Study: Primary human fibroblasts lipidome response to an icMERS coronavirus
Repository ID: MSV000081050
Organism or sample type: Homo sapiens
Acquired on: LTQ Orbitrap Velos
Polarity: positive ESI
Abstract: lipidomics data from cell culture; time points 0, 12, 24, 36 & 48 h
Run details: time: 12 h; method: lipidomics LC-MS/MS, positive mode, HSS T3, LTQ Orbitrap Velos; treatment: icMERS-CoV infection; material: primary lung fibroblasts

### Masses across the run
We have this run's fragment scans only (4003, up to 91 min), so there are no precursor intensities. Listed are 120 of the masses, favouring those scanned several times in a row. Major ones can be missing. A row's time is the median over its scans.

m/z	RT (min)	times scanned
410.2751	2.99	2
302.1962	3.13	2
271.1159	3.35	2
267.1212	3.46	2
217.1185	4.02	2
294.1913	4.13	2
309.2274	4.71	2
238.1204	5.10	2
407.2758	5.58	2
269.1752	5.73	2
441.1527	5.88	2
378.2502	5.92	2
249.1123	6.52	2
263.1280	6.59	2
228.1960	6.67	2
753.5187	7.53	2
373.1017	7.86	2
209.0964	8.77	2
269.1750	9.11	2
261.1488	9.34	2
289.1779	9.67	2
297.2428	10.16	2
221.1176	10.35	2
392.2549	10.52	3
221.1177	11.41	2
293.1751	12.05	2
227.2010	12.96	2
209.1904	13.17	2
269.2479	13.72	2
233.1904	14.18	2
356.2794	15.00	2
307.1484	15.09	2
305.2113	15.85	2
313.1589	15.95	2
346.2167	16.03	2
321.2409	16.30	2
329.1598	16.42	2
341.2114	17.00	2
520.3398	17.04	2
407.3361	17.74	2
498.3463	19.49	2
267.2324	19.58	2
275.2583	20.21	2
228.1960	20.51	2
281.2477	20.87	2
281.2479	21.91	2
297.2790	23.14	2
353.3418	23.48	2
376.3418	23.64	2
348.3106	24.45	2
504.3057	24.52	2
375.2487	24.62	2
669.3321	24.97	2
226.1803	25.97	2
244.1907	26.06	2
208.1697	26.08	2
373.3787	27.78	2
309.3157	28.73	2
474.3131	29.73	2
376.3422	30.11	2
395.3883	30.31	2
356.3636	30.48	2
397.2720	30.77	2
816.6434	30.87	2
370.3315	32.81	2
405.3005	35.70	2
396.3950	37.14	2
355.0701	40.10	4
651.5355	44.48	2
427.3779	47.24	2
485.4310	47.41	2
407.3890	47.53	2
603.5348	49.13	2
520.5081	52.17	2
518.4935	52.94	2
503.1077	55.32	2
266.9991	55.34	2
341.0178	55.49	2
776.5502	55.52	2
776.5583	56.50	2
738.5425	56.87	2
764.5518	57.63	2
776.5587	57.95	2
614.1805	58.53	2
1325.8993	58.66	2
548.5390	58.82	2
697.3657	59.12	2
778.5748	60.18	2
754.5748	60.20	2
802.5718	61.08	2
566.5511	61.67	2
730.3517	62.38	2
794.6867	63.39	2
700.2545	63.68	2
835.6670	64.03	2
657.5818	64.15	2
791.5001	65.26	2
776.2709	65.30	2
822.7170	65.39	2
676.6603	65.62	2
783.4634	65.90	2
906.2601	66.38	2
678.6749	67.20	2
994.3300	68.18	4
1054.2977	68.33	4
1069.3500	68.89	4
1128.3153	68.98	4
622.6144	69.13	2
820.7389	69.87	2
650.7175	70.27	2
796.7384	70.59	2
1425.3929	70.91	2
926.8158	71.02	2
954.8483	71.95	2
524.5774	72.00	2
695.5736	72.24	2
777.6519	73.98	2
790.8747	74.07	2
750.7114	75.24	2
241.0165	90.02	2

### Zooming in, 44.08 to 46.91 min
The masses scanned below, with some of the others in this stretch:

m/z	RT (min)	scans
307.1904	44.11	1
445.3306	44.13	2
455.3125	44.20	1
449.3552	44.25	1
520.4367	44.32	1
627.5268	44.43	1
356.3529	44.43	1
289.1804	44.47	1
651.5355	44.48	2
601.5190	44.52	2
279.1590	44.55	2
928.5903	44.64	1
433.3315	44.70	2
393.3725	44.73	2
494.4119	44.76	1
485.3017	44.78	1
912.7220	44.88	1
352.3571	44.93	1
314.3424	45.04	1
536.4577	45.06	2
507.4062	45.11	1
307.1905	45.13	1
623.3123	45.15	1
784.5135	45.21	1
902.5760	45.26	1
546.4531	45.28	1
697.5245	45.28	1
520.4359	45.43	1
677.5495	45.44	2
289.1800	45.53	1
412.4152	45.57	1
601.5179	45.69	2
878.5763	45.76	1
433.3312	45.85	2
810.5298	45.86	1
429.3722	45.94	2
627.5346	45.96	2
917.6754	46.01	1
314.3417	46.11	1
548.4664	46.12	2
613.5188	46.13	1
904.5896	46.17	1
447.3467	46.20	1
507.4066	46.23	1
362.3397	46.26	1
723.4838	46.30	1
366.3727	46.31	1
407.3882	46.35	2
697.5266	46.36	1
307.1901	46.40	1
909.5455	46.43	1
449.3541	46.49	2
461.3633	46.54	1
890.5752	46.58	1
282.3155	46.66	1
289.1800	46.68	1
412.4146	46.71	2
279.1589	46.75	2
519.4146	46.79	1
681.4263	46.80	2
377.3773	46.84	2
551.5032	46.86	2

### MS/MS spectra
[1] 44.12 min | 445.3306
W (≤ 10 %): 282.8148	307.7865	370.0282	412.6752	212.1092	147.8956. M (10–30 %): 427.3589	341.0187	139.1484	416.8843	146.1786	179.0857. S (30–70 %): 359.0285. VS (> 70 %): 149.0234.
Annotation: Ion formula probably C28H45O4+.
Candidates for C28H44O4 [M+H]+, with the chance of each:
- CCCCCCC=CCCOC(=O)c1ccccc1C(=O)OCCCCCCCCCC (in silico): 0.09
- 1-O-nonyl 2-O-[(E)-undec-2-enyl] benzene-1,2-dicarboxylate, CCCCCCCCC=CCOC(=O)c1ccccc1C(=O)OCCCCCCCCC: 0.05
- CCC=CCCOC(=O)c1ccccc1C(=O)OCCCCCCCCCCCCCC: 0.03
- something else: 0.83
Peaks:
- 179.0857 = C14H11+
- 149.0234 = C8H5O3+
- 139.1484 = C10H19+

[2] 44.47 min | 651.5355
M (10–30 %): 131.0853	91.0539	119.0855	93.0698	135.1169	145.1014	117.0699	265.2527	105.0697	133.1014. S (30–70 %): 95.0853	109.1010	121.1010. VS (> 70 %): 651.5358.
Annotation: Likely formula C43H72O5 ([M+H-H2O]+, ion C43H71O4+). Likely class: Glycerolipids.
Peaks:
- 651.5358 = C43H71O4+ precursor
- 265.2527 = C18H33O+
- 145.1014 = C11H13+
- 135.1169 = C10H15+
- 133.1014 = C10H13+
- 131.0853 = C10H11+
- 121.1010 = C9H13+
- 119.0855 = C9H11+
- 117.0699 = C9H9+
- 109.1010 = C8H13+
- 105.0697 = C8H9+
- 95.0853 = C7H11+
- 93.0698 = C7H9+
- 91.0539 = C7H7+

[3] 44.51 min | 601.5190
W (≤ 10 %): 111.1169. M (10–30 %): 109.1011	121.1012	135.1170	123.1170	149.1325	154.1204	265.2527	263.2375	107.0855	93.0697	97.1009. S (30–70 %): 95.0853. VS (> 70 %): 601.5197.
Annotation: Likely formula C39H70O5 ([M+H-H2O]+, ion C39H69O4+).
Peaks:
- 601.5197 = C39H69O4+ precursor
- 265.2527 = C18H33O+
- 263.2375 = C18H31O+
- 149.1325 = C11H17+
- 135.1170 = C10H15+
- 123.1170 = C9H15+
- 121.1012 = C9H13+
- 111.1169 = C8H15+
- 109.1011 = C8H13+
- 107.0855 = C8H11+
- 97.1009 = C7H13+
- 95.0853 = C7H11+
- 93.0697 = C7H9+

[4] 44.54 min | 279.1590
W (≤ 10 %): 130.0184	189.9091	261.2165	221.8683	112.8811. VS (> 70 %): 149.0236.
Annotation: Likely formula C16H22O4 ([M+H]+, ion C16H23O4+). Likely class: Benzene and substituted derivatives.
Peaks:
- 149.0236 = C8H5O3+

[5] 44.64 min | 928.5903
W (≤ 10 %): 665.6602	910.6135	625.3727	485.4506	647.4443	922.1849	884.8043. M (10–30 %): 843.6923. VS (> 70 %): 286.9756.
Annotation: Ion formula probably C49H87NO13P+.

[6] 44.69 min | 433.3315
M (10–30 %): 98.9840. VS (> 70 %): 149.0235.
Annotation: Ion formula probably C27H45O4+.
Candidates for C27H44O4 [M+H]+, with the chance of each:
- 2-O-decyl 1-O-nonyl benzene-1,2-dicarboxylate, CCCCCCCCCCOC(=O)c1ccccc1C(=O)OCCCCCCCCC: 0.16
- something else: 0.84
Peaks:
- 149.0235 = C8H5O3+

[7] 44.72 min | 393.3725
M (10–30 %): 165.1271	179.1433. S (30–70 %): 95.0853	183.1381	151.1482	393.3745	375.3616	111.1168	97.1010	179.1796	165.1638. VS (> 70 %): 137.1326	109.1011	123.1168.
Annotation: Ion formula probably C26H49O2+.
Peaks:
- 393.3745 = C26H49O2+ precursor
- 375.3616 = C26H47O+ loss of H2O
- 183.1381 = C11H19O2+
- 179.1796 = C13H23+
- 179.1433 = C12H19O+
- 165.1638 = C12H21+
- 165.1271 = C11H17O+
- 151.1482 = C11H19+
- 137.1326 = C10H17+
- 123.1168 = C9H15+
- 111.1168 = C8H15+
- 109.1011 = C8H13+
- 97.1010 = C7H13+
- 95.0853 = C7H11+

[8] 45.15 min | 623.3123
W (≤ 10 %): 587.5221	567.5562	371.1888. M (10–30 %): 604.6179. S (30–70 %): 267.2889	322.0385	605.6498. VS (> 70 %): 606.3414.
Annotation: Ion formula probably C38H43N2O6+. Some main peaks are unassigned, so the spectrum may be mixed.

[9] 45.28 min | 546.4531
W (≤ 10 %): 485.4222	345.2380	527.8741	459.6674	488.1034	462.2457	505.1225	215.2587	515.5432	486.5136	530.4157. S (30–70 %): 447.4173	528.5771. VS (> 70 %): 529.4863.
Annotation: Ion formula probably C34H60NO4+. This scan alone may not settle the call. Some main peaks are unassigned, so the spectrum may be mixed.

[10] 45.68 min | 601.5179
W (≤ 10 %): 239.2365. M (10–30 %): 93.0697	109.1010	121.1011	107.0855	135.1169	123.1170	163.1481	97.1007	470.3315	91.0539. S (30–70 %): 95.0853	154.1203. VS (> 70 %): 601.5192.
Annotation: Ion formula probably C39H69O4+.
Peaks:
- 601.5192 = C39H69O4+ precursor
- 239.2365 = C16H31O+
- 163.1481 = C12H19+
- 135.1169 = C10H15+
- 123.1170 = C9H15+
- 121.1011 = C9H13+
- 109.1010 = C8H13+
- 107.0855 = C8H11+
- 97.1007 = C7H13+
- 95.0853 = C7H11+
- 93.0697 = C7H9+
- 91.0539 = C7H7+

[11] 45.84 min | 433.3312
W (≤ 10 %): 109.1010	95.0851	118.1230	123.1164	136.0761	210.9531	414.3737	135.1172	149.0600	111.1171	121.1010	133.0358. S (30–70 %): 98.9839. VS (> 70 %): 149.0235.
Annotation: Ion formula probably C27H45O4+.
Candidates for C27H44O4 [M+H]+, with the chance of each:
- 2-O-decyl 1-O-nonyl benzene-1,2-dicarboxylate, CCCCCCCCCCOC(=O)c1ccccc1C(=O)OCCCCCCCCC: 0.16
- something else: 0.84
Peaks:
- 149.0235 = C8H5O3+
- 123.1164 = C9H15+
- 109.1010 = C8H13+
- 95.0851 = C7H11+

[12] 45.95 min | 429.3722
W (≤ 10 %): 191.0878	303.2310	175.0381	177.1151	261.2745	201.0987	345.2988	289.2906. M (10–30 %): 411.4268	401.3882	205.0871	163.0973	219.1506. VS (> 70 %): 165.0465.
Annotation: Ion formula C29H49O2+; adduct and structure open. This scan alone may not settle the call. Some main peaks are unassigned, so the spectrum may be mixed.

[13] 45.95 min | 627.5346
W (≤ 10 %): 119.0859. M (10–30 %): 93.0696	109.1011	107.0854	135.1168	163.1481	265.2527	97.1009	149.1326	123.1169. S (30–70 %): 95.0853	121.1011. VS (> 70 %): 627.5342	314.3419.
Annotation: Ion formula probably C41H71O4+.
Peaks:
- 627.5342 = C41H71O4+ precursor
- 265.2527 = C18H33O+
- 163.1481 = C12H19+
- 149.1326 = C11H17+
- 135.1168 = C10H15+
- 123.1169 = C9H15+
- 121.1011 = C9H13+
- 119.0859 = C9H11+
- 109.1011 = C8H13+
- 107.0854 = C8H11+
- 97.1009 = C7H13+
- 95.0853 = C7H11+
- 93.0696 = C7H9+

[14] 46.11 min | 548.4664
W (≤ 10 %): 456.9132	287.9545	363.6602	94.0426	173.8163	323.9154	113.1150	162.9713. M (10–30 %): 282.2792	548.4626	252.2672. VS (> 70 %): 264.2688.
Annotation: Candidate ion formulas, none certain: C34H62NO4+ 0.15.

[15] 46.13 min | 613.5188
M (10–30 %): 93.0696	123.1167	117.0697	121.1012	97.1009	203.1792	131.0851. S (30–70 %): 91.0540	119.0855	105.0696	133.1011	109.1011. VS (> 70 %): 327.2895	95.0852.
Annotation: Ion formula probably C40H69O4+.
Peaks:
- 327.2895 = C20H39O3+
- 203.1792 = C15H23+
- 133.1011 = C10H13+
- 131.0851 = C10H11+
- 123.1167 = C9H15+
- 121.1012 = C9H13+
- 119.0855 = C9H11+
- 117.0697 = C9H9+
- 109.1011 = C8H13+
- 105.0696 = C8H9+
- 97.1009 = C7H13+
- 95.0852 = C7H11+
- 93.0696 = C7H9+
- 91.0540 = C7H7+

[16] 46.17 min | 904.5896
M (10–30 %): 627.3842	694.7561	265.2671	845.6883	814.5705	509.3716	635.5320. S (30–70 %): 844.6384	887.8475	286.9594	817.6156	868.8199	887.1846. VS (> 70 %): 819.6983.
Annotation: Ion formula probably C47H87NO13P+. This scan alone may not settle the call.

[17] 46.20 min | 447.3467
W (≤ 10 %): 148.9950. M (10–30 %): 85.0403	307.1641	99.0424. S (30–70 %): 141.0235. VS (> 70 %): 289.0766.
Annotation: Ion formula probably C28H47O4+. This ion alone may not settle the call. Some main peaks are unassigned, so the spectrum may be mixed.

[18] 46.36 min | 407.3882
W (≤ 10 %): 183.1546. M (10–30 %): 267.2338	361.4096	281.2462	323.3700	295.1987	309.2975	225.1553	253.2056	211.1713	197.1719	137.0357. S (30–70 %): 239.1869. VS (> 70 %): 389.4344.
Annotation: Ion formula C27H51O2+; adduct and structure open. This scan alone may not settle the call. Some main peaks are unassigned, so the spectrum may be mixed.

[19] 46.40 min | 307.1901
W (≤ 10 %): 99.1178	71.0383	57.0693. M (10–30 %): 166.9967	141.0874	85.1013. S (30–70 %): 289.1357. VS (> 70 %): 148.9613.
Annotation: Ion formula C18H27O4+; adduct and structure open. This scan alone may not settle the call. Some main peaks are unassigned, so the spectrum may be mixed.

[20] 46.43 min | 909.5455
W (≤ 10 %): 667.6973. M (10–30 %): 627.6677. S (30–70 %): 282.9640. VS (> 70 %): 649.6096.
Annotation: Ion formula probably C47H83NaO13P+. This scan alone may not settle the call.

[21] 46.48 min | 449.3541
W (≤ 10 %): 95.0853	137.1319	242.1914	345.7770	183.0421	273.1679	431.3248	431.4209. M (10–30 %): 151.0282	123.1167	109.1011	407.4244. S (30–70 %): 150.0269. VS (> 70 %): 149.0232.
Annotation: Small ions: 137.1319 C10H17+, 123.1167 C9H15+, 109.1011 C8H13+, 95.0853 C7H11+.

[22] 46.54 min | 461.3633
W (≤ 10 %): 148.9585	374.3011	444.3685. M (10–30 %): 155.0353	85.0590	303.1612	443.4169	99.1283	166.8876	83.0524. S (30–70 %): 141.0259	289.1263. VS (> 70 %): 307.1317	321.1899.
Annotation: Ion formula C29H49O4+; adduct and structure open. This scan alone may not settle the call. Some main peaks are unassigned, so the spectrum may be mixed.

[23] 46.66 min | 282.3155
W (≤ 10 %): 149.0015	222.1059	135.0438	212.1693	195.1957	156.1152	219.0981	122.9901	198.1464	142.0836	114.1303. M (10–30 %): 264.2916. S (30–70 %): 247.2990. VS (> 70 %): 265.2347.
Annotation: Ion formula probably C19H40N+. This scan alone may not settle the call. Some main peaks are unassigned, so the spectrum may be mixed.

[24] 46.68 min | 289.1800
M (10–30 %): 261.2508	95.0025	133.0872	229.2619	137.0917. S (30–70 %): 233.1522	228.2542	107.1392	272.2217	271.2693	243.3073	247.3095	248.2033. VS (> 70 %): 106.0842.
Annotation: Ion formula C18H25O3+; adduct and structure open. This scan alone may not settle the call. Some main peaks are unassigned, so the spectrum may be mixed.

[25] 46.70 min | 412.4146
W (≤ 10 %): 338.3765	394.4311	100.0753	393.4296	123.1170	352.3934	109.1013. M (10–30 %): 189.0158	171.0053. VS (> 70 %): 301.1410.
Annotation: Ion formula probably C26H54NO2+. This scan alone may not settle the call. Some main peaks are unassigned, so the spectrum may be mixed.

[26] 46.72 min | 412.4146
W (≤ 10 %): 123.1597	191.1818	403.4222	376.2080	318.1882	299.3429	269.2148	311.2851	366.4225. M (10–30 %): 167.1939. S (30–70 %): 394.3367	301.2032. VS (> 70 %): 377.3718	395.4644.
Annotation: Ion formula probably C26H54NO2+. Some main peaks are unassigned, so the spectrum may be mixed.

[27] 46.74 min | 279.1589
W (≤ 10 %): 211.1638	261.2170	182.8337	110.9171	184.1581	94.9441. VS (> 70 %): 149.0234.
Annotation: Likely formula C16H22O4 ([M+H]+, ion C16H23O4+). Likely class: Benzene and substituted derivatives.
Peaks:
- 149.0234 = C8H5O3+

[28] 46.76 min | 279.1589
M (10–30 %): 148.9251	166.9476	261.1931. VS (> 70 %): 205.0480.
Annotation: Ion formula C16H23O4+; adduct and structure open. This scan alone may not settle the call. Some main peaks are unassigned, so the spectrum may be mixed.

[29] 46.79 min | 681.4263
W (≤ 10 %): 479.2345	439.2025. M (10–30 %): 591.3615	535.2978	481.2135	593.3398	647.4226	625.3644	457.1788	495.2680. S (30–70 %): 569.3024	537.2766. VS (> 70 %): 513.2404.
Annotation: Candidate ion formulas, none certain: C41H62O6P+ 0.16. Neutral losses: C4H8 to 625.3644.

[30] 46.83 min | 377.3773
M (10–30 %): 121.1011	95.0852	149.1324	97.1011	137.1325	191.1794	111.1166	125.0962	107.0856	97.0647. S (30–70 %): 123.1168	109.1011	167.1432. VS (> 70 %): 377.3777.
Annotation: Ion formula probably C26H49O+.
Peaks:
- 377.3777 = C26H49O+ precursor
- 191.1794 = C14H23+
- 167.1432 = C11H19O+
- 149.1324 = C11H17+
- 137.1325 = C10H17+
- 125.0962 = C8H13O+
- 123.1168 = C9H15+
- 121.1011 = C9H13+
- 111.1166 = C8H15+
- 109.1011 = C8H13+
- 107.0856 = C8H11+
- 97.1011 = C7H13+
- 97.0647 = C6H9O+
- 95.0852 = C7H11+

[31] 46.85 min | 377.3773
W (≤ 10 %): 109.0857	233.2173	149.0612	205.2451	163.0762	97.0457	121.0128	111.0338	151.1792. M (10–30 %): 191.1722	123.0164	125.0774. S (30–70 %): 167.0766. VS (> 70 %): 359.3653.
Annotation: Ion formula probably C26H49O+. This scan alone may not settle the call.

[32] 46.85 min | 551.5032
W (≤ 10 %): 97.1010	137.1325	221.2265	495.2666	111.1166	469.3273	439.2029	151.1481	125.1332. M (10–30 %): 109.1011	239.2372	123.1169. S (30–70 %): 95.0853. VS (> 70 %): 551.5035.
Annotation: Ion formula C35H67O4+; adduct and structure open. Likely class: Glycerolipids.
Peaks:
- 551.5035 = C35H67O4+ precursor
- 239.2372 = C16H31O+
- 221.2265 = C16H29+
- 151.1481 = C11H19+
- 137.1325 = C10H17+
- 125.1332 = C9H17+
- 123.1169 = C9H15+
- 111.1166 = C8H15+
- 109.1011 = C8H13+
- 97.1010 = C7H13+
- 95.0853 = C7H11+

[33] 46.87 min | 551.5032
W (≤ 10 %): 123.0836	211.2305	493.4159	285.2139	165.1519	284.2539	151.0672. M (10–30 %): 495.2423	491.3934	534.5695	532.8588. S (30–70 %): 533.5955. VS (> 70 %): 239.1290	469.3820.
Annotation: Ion formula probably C35H67O4+.

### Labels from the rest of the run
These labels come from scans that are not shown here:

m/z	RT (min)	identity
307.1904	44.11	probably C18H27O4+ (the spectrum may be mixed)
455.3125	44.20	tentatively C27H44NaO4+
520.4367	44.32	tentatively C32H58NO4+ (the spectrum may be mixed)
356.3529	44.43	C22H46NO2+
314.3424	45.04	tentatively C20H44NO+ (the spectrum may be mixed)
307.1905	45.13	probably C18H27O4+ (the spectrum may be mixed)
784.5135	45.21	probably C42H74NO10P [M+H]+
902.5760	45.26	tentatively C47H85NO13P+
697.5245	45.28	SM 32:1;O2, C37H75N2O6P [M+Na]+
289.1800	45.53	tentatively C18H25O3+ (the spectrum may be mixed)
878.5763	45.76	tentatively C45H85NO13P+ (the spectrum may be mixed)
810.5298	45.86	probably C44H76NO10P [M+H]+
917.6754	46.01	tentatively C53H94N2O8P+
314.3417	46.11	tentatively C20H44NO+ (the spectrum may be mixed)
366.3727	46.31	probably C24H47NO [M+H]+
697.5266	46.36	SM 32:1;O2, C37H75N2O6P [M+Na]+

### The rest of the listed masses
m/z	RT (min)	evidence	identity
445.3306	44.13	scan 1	tentatively C28H45O4+
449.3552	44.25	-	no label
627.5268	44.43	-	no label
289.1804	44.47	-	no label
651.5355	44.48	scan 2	probably C43H72O5 [M+H-H2O]+
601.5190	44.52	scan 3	probably C39H70O5 [M+H-H2O]+
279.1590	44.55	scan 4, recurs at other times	probably C16H22O4 [M+H]+ (perhaps background, or a peak's tail)
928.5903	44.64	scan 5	tentatively C49H87NO13P+
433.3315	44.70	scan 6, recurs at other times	tentatively C27H45O4+ (perhaps background, or a peak's tail)
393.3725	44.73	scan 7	tentatively C26H49O2+
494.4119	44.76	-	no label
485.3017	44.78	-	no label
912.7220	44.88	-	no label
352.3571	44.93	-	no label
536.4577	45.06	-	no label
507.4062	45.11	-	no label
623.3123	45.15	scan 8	tentatively C38H43N2O6+ (the spectrum may be mixed)
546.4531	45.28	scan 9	tentatively C34H60NO4+ (the spectrum may be mixed)
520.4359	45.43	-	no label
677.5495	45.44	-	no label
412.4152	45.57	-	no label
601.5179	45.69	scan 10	tentatively C39H69O4+
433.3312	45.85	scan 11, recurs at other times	tentatively C27H45O4+ (perhaps background, or a peak's tail)
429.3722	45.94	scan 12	probably C29H49O2+ (the spectrum may be mixed)
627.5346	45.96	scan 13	tentatively C41H71O4+
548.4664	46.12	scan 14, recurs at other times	no label (perhaps background, or a peak's tail)
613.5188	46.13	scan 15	tentatively C40H69O4+
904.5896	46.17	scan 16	tentatively C47H87NO13P+
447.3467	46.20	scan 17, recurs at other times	tentatively C28H47O4+ (the spectrum may be mixed) (perhaps background, or a peak's tail)
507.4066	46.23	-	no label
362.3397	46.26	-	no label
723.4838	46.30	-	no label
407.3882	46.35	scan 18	probably C27H51O2+ (the spectrum may be mixed)
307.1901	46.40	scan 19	probably C18H27O4+ (the spectrum may be mixed)
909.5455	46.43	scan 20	tentatively C47H83NaO13P+
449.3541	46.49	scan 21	no label
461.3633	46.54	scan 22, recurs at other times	probably C29H49O4+ (the spectrum may be mixed) (perhaps background, or a peak's tail)
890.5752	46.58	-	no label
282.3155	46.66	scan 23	tentatively C19H40N+ (the spectrum may be mixed)
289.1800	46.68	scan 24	probably C18H25O3+ (the spectrum may be mixed)
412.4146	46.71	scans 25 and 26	tentatively C26H54NO2+ (the spectrum may be mixed)
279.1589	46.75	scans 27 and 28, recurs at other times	probably C16H22O4 [M+H]+ (perhaps background, or a peak's tail)
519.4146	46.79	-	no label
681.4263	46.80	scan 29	no label
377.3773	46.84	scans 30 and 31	tentatively C26H49O+
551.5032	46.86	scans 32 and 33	C35H67O4+